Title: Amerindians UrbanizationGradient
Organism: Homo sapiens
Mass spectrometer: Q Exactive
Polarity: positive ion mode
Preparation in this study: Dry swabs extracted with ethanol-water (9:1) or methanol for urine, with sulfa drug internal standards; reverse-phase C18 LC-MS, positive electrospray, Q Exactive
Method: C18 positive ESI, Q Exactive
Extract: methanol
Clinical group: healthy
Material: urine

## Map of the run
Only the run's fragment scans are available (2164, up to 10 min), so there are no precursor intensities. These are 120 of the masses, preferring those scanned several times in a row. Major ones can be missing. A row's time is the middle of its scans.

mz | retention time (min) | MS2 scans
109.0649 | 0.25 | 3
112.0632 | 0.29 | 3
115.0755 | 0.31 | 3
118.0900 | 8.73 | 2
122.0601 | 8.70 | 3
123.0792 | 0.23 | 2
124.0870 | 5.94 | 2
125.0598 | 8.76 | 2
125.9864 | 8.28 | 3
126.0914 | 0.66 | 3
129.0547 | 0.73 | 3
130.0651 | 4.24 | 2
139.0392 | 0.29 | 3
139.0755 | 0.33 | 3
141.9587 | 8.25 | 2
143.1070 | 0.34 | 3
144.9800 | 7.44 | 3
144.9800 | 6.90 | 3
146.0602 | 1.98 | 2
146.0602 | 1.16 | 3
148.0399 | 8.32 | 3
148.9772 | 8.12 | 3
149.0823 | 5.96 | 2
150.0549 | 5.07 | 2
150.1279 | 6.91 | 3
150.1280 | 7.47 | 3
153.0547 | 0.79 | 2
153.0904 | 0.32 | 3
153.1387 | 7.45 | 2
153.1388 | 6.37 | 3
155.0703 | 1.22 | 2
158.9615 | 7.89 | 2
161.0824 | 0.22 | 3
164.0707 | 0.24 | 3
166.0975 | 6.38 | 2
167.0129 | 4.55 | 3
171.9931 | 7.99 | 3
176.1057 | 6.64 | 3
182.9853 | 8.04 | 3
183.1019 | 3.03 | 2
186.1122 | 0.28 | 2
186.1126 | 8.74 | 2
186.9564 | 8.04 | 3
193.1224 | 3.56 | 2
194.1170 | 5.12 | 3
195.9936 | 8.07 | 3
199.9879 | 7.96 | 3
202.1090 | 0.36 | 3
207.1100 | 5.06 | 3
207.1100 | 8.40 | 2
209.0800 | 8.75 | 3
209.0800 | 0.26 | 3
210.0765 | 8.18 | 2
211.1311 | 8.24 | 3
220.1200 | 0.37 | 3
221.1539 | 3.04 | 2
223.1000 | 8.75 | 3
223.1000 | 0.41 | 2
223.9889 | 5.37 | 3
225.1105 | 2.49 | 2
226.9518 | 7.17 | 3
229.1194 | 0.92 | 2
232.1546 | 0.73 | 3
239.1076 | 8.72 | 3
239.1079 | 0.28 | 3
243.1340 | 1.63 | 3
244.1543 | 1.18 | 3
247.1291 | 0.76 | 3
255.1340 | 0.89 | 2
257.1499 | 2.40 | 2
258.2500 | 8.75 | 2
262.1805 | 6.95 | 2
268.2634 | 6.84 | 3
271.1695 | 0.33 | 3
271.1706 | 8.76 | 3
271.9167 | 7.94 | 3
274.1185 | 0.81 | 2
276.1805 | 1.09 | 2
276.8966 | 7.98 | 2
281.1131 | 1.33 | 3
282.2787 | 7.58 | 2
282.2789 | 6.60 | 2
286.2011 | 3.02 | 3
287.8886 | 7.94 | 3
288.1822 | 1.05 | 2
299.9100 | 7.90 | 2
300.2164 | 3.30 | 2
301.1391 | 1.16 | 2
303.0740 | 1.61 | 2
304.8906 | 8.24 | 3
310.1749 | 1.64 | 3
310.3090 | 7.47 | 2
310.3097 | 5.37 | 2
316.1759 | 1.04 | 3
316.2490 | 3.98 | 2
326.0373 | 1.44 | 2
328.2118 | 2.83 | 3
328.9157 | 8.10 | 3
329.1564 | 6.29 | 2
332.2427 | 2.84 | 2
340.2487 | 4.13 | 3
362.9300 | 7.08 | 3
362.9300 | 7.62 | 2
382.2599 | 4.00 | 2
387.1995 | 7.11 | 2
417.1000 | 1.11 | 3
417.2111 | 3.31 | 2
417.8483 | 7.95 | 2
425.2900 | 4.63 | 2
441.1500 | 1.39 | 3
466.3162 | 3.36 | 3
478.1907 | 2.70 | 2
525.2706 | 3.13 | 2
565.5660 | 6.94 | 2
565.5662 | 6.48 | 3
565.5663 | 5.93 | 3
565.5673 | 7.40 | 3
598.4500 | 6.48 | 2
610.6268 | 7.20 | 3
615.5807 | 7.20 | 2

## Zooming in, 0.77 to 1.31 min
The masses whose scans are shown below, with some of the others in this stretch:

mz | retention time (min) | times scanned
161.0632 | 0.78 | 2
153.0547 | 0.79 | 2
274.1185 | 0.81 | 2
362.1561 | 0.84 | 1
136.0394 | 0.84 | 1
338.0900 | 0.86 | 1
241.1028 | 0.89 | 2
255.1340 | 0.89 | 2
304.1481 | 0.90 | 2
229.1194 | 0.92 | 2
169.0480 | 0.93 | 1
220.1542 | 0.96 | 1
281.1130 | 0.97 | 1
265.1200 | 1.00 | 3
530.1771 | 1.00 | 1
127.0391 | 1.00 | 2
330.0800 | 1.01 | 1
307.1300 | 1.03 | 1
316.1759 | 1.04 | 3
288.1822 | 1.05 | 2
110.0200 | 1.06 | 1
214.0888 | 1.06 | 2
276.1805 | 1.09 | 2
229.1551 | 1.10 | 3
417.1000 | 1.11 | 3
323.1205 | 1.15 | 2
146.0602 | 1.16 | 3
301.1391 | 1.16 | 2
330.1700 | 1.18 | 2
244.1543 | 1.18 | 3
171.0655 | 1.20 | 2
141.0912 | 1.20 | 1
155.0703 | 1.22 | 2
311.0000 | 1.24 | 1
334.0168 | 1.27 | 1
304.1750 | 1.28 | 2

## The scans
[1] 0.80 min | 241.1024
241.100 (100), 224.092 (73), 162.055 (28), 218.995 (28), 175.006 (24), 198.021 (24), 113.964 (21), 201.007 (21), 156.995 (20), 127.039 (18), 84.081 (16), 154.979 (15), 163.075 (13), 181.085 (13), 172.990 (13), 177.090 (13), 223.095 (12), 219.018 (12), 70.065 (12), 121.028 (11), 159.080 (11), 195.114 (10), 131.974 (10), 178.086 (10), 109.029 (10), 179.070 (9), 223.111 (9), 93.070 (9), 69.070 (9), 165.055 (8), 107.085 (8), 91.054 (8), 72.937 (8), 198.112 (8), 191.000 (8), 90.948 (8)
Fragments with one fitting formula: 109.029 C6H5O2+, 107.085 C8H11+, 93.070 C7H9+, 91.054 C7H7+, 84.081 C5H10N+, 70.065 C4H8N+, 69.070 C5H9+. Often a marker: 84.081 (lysine or pipecolate immonium), 70.065 (proline immonium); isomers are possible. No confident formula. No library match.

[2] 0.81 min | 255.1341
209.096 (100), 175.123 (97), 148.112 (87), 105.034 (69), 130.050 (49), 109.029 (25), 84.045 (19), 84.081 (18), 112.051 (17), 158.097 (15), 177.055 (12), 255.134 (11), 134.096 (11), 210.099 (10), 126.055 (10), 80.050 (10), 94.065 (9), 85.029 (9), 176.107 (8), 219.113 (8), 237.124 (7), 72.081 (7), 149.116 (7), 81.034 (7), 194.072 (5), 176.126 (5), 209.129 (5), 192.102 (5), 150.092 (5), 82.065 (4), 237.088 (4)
Likely formula C12H18N2O4 ([M+H]+, ion C12H19N2O4+).
Chance of each structure for C12H18N2O4 [M+H]+: 24% pyrraline, NC(CCCCn1c(C=O)ccc1CO)C(=O)O | 76% other
Assigned peaks: 72.081: C4H10N+ | 80.050: C5H6N+ | 81.034: C5H5O+ | 82.065: C5H8N+ | 84.045: C4H6NO+ | 84.081: C5H10N+ | 85.029: C4H5O2+ | 94.065: C6H8N+ | 105.034: C7H5O+ | 109.029: C6H5O2+ | 126.055: C6H8NO2+ | 130.050: C5H8NO3+ | 134.096: C9H12N+ | 148.112: C10H14N+ | 150.092: C9H12NO+ | 158.097: C11H12N+ | 175.123: C11H15N2+ | 176.107: C11H14NO+ | 177.055: C10H9O3+ | 192.102: C11H14NO2+ | 209.129: C11H17N2O2+ | 219.113: C12H15N2O2+ | 237.124: C12H17N2O3+ | 255.134: precursor

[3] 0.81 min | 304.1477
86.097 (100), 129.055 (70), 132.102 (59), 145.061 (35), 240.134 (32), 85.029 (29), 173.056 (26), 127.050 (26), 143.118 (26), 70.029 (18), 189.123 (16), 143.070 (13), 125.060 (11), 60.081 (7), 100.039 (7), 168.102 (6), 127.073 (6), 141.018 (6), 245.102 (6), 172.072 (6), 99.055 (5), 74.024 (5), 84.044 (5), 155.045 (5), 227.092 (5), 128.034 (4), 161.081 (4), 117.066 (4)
Fragments with one fitting formula: 100.039 C4H6NO2+, 99.055 C4H7N2O+, 86.097 C5H12N+, 85.029 C4H5O2+, 84.044 C4H6NO+, 74.024 C2H4NO2+, 70.029 C3H4NO+, 60.081 C3H10N+. Often a marker: 86.097 (leucine or isoleucine immonium), 85.029 (the acylcarnitine marker); isomers are possible. No confident formula. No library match.

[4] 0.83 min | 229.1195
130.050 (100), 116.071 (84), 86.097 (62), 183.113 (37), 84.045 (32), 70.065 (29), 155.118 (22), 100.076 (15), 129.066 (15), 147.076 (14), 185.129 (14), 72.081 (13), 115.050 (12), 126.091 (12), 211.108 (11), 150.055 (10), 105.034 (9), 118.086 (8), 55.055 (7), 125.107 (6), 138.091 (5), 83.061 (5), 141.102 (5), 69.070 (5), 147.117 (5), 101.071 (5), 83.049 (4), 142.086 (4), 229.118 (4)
Likely formula C10H16N2O4 ([M+H]+, ion C10H17N2O4+). This scan alone may not settle the call.
Assigned peaks: 55.055: C4H7+ | 69.070: C5H9+ | 70.065: C4H8N+ | 72.081: C4H10N+ | 83.049: C5H7O+ | 83.061: C4H7N2+ | 84.045: C4H6NO+ | 86.097: C5H12N+ | 100.076: C5H10NO+ | 101.071: C4H9N2O+ | 105.034: C7H5O+ | 115.050: C4H7N2O2+ | 116.071: C5H10NO2+ | 118.086: C5H12NO2+ | 125.107: C7H13N2+ | 126.091: C7H12NO+ | 129.066: C5H9N2O2+ | 130.050: C5H8NO3+ | 138.091: C8H12NO+ | 141.102: C7H13N2O+ | 142.086: C7H12NO2+ | 147.076: C5H11N2O3+ | 150.055: C8H8NO2+ | 155.118: C8H15N2O+ | 183.113: C9H15N2O2+ | 185.129: C9H17N2O2+ | 211.108: C10H15N2O3+ | 229.118: precursor

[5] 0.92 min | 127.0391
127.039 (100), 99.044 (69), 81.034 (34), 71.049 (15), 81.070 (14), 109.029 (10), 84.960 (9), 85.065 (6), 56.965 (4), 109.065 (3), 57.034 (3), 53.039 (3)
Ion formula C6H7O3+; adduct and structure open.
Assigned peaks: 53.039: C4H5+ | 57.034: C3H5O+ | 71.049: C4H7O+ | 81.034: C5H5O+ | 99.044: C5H7O2+ | 109.029: C6H5O2+ | 127.039: precursor

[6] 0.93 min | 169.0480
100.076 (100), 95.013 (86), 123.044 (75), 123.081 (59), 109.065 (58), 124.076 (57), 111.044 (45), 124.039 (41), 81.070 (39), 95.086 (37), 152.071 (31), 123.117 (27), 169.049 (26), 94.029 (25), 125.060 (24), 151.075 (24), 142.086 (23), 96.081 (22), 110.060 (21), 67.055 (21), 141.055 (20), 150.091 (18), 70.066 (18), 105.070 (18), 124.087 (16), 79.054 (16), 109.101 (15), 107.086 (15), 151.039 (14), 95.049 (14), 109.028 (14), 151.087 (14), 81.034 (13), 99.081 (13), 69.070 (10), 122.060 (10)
Fragments with one fitting formula: 125.060 C7H9O2+, 109.065 C7H9O+, 95.013 C5H3O2+, 81.070 C6H9+, 81.034 C5H5O+, 79.054 C6H7+, 69.070 C5H9+, 67.055 C5H7+. No confident formula. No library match.

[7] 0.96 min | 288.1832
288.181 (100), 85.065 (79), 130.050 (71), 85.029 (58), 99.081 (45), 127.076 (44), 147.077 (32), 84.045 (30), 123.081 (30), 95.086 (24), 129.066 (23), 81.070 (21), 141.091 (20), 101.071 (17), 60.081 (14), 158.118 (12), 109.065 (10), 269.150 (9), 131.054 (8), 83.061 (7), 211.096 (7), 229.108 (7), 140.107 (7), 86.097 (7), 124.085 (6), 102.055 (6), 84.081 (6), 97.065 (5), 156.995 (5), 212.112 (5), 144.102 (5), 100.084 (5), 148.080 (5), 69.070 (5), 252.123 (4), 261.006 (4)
Fragments with one fitting formula: 109.065 C7H9O+, 101.071 C4H9N2O+, 97.065 C6H9O+, 95.086 C7H11+, 86.097 C5H12N+, 85.065 C5H9O+, 85.029 C4H5O2+, 84.081 C5H10N+, 84.045 C4H6NO+, 83.061 C4H7N2+, 81.070 C6H9+, 69.070 C5H9+, 60.081 C3H10N+. Often a marker: 85.029 (the acylcarnitine marker), 84.045 (glutamate or glutamine fragment); isomers are possible. No confident formula. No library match.

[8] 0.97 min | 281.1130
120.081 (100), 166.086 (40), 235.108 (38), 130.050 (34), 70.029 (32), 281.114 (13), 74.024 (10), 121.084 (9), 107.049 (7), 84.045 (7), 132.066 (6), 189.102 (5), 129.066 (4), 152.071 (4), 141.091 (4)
Tentatively beta-aspartyl-phenylalanine, NC(CC(=O)NC(Cc1ccccc1)C(=O)O)C(=O)O (C13H16N2O5, [M+H]+).
Chance of each structure for C13H16N2O5 [M+H]+: 59% beta-aspartyl-phenylalanine, NC(CC(=O)NC(Cc1ccccc1)C(=O)O)C(=O)O | 5% Asp-Phe, NC(CC(=O)O)C(=O)NC(Cc1ccccc1)C(=O)O | 36% other
Assigned peaks: 70.029: C3H4NO+ | 74.024: C2H4NO2+ | 84.045: C4H6NO+ | 107.049: C7H7O+ | 120.081: C8H10N+ | 129.066: C5H9N2O2+ | 130.050: C5H8NO3+ | 132.066: C5H10NO3+ | 141.091: C8H13O2+ | 152.071: C8H10NO2+ | 166.086: C9H12NO2+ | 189.102: C11H13N2O+ | 235.108: C12H15N2O3+ | 281.114: precursor

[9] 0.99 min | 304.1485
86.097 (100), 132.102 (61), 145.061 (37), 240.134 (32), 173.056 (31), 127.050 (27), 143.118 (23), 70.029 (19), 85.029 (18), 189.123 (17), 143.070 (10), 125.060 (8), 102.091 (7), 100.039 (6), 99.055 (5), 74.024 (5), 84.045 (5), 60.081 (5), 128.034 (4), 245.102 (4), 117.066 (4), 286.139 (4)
Likely formula C12H21N3O6 ([M+H]+, ion C12H22N3O6+).
Chance of each structure for C12H21N3O6 [M+H]+: 16% Asp-Gly-Leu, CC(C)CC(NC(=O)CNC(=O)C(N)CC(=O)O)C(=O)O | 9% Asp-Gly-Ile, CCC(C)C(NC(=O)CNC(=O)C(N)CC(=O)O)C(=O)O | 75% other
Assigned peaks: 60.081: C3H10N+ | 70.029: C3H4NO+ | 74.024: C2H4NO2+ | 84.045: C4H6NO+ | 85.029: C4H5O2+ | 86.097: C5H12N+ | 99.055: C4H7N2O+ | 100.039: C4H6NO2+ | 102.091: C5H12NO+ | 117.066: C4H9N2O2+ | 125.060: C7H9O2+ | 127.050: C5H7N2O2+ | 128.034: C5H6NO3+ | 132.102: C6H14NO2+ | 143.070: C7H11O3+ | 143.118: C7H15N2O+ | 145.061: C5H9N2O3+ | 173.056: C6H9N2O4+ | 189.123: C8H17N2O3+ | 240.134: C11H18N3O3+ | 245.102: C11H17O6+ | 286.139: C12H20N3O5+

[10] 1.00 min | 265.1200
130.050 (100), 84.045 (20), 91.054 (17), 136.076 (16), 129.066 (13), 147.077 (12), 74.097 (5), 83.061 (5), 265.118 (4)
C13H16N2O4, seen as [M+H]+. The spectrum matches Phenylacetylglutamine, c1ccccc1CC(=O)NC(CCC(N)=O)C(=O)O (MSI level 2).
Assigned peaks: 83.061: C4H7N2+ | 84.045: C4H6NO+ | 91.054: C7H7+ benzyl/tropylium | 129.066: C5H9N2O2+ | 130.050: C5H8NO3+ (*C(CCC(N)=O)C(=O)O) | 136.076: C8H10NO+ (*NC(=O)Cc1ccccc1) | 147.077: C5H11N2O3+ (*NC(CCC(N)=O)C(=O)O) | 265.118: precursor

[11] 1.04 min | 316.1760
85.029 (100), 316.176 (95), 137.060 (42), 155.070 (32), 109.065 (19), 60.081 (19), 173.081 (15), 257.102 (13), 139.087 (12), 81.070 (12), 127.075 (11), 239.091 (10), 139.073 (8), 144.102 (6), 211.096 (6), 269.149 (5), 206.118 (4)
Lipid: CAR 8:2;O2 (C15H25NO6, [M+H]+).
Assigned peaks: 60.081: C3H10N+ | 81.070: C6H9+ | 85.029: C4H5O2+ | 109.065: C7H9O+ | 127.075: C7H11O2+ | 137.060: C8H9O2+ | 144.102: C7H14NO2+ | 155.070: C8H11O3+ | 173.081: C8H13O4+ | 206.118: C12H16NO2+ | 211.096: C11H15O4+ | 239.091: C12H15O5+ | 257.102: C12H17O6+ | 316.176: precursor

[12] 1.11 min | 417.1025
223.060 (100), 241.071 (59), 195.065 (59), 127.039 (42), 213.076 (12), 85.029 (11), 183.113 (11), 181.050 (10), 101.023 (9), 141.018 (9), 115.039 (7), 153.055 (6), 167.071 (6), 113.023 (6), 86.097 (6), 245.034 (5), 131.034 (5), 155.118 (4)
Ion formula probably C17H21O12+.
Assigned peaks: 85.029: C4H5O2+ | 101.023: C4H5O3+ | 113.023: C5H5O3+ | 115.039: C5H7O3+ | 127.039: C6H7O3+ | 131.034: C5H7O4+ | 141.018: C6H5O4+ | 153.055: C8H9O3+ | 167.071: C9H11O3+ | 181.050: C9H9O4+ | 195.065: C10H11O4+ | 213.076: C10H13O5+ | 223.060: C11H11O5+ | 241.071: C11H13O6+

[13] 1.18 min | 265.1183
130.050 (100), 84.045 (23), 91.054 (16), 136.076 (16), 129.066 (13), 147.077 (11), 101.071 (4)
[M+H]+ of Phenylacetylglutamine (C13H16N2O4); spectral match. c1ccccc1CC(=O)NC(CCC(N)=O)C(=O)O.
Assigned peaks: 84.045: C4H6NO+ | 91.054: C7H7+ benzyl/tropylium | 101.071: C4H9N2O+ | 129.066: C5H9N2O2+ | 130.050: C5H8NO3+ (*C(CCC(N)=O)C(=O)O) | 136.076: C8H10NO+ (*NC(=O)Cc1ccccc1) | 147.077: C5H11N2O3+ (*NC(CCC(N)=O)C(=O)O)

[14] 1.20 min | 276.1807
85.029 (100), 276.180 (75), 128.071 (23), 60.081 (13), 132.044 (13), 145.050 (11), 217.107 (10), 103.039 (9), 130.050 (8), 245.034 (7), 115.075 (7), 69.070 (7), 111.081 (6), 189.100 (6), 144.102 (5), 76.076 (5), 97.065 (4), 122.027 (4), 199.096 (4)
Level 3: CAR 6:0;O | C13H25NO5 | [M+H]+.
Assigned peaks: 60.081: C3H10N+ | 69.070: C5H9+ | 76.076: C3H10NO+ | 85.029: C4H5O2+ | 97.065: C6H9O+ | 103.039: C4H7O3+ | 111.081: C7H11O+ | 115.075: C6H11O2+ | 128.071: C6H10NO2+ | 130.050: C5H8NO3+ | 132.044: C8H6NO+ | 144.102: C7H14NO2+ | 145.050: C6H9O4+ | 199.096: C10H15O4+ | 217.107: C10H17O5+ | 276.180: precursor

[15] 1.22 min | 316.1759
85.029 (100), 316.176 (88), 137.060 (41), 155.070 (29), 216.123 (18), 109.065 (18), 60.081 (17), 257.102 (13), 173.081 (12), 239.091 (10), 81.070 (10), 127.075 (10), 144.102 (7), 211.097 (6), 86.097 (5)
[M+H]+ of CAR 8:2;O2, C15H25NO6 (rule-based lipid annotation).
Assigned peaks: 60.081: C3H10N+ | 81.070: C6H9+ | 85.029: C4H5O2+ | 86.097: C5H12N+ | 109.065: C7H9O+ | 127.075: C7H11O2+ | 137.060: C8H9O2+ | 144.102: C7H14NO2+ | 155.070: C8H11O3+ | 173.081: C8H13O4+ | 211.097: C11H15O4+ | 216.123: C10H18NO4+ | 239.091: C12H15O5+ | 257.102: C12H17O6+ | 316.176: precursor

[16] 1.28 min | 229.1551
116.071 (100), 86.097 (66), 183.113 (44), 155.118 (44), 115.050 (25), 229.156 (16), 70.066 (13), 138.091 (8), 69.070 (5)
Likely formula C11H20N2O3 ([M+H]+, ion C11H21N2O3+).
Assigned peaks: 69.070: C5H9+ | 70.066: C4H8N+ | 86.097: C5H12N+ | 115.050: C4H7N2O2+ | 116.071: C5H10NO2+ | 138.091: C8H12NO+ | 155.118: C8H15N2O+ | 183.113: C9H15N2O2+ | 229.156: precursor

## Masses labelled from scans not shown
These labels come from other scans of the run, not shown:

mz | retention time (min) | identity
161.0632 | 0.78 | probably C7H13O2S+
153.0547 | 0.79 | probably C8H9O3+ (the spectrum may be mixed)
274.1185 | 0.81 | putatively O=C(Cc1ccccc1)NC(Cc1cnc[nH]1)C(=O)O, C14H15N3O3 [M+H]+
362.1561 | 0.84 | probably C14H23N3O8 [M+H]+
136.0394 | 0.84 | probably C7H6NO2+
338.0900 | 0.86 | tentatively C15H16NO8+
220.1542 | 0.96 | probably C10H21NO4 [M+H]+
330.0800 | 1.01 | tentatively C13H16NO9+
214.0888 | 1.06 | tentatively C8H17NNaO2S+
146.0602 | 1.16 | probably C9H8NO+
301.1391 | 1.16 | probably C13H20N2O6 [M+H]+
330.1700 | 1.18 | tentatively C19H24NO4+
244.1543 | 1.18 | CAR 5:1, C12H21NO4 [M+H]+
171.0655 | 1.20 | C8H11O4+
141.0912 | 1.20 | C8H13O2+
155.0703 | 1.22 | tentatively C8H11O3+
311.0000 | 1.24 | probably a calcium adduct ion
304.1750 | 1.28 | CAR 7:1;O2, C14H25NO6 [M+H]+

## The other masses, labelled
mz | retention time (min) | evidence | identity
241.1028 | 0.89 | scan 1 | unassigned
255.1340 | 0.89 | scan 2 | probably C12H18N2O4 [M+H]+
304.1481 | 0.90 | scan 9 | probably C12H21N3O6 [M+H]+
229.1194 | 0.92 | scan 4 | probably C10H16N2O4 [M+H]+
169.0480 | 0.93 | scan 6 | unassigned
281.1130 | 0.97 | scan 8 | tentatively beta-aspartyl-phenylalanine, C13H16N2O5 [M+H]+
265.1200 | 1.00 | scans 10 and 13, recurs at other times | putatively Phenylacetylglutamine, C13H16N2O4 [M+H]+ (perhaps background, or a peak's tail)
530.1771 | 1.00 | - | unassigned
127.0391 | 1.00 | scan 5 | C6H7O3+
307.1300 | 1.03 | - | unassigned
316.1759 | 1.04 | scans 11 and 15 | CAR 8:2;O2, C15H25NO6 [M+H]+
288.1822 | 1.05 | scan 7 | unassigned
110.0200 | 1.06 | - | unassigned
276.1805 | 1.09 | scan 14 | CAR 6:0;O, C13H25NO5 [M+H]+
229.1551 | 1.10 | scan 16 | probably C11H20N2O3 [M+H]+
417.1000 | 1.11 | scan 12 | tentatively C17H21O12+
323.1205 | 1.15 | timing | probably [M+Na]+ of the molecule that gives 301.1391 (C13H20N2O6)
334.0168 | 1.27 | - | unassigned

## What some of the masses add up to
- At 1.16 min, 2 masses probably come from one molecule, C13H20N2O6: 301.1391 [M+H]+ and 323.1205 [M+Na]+.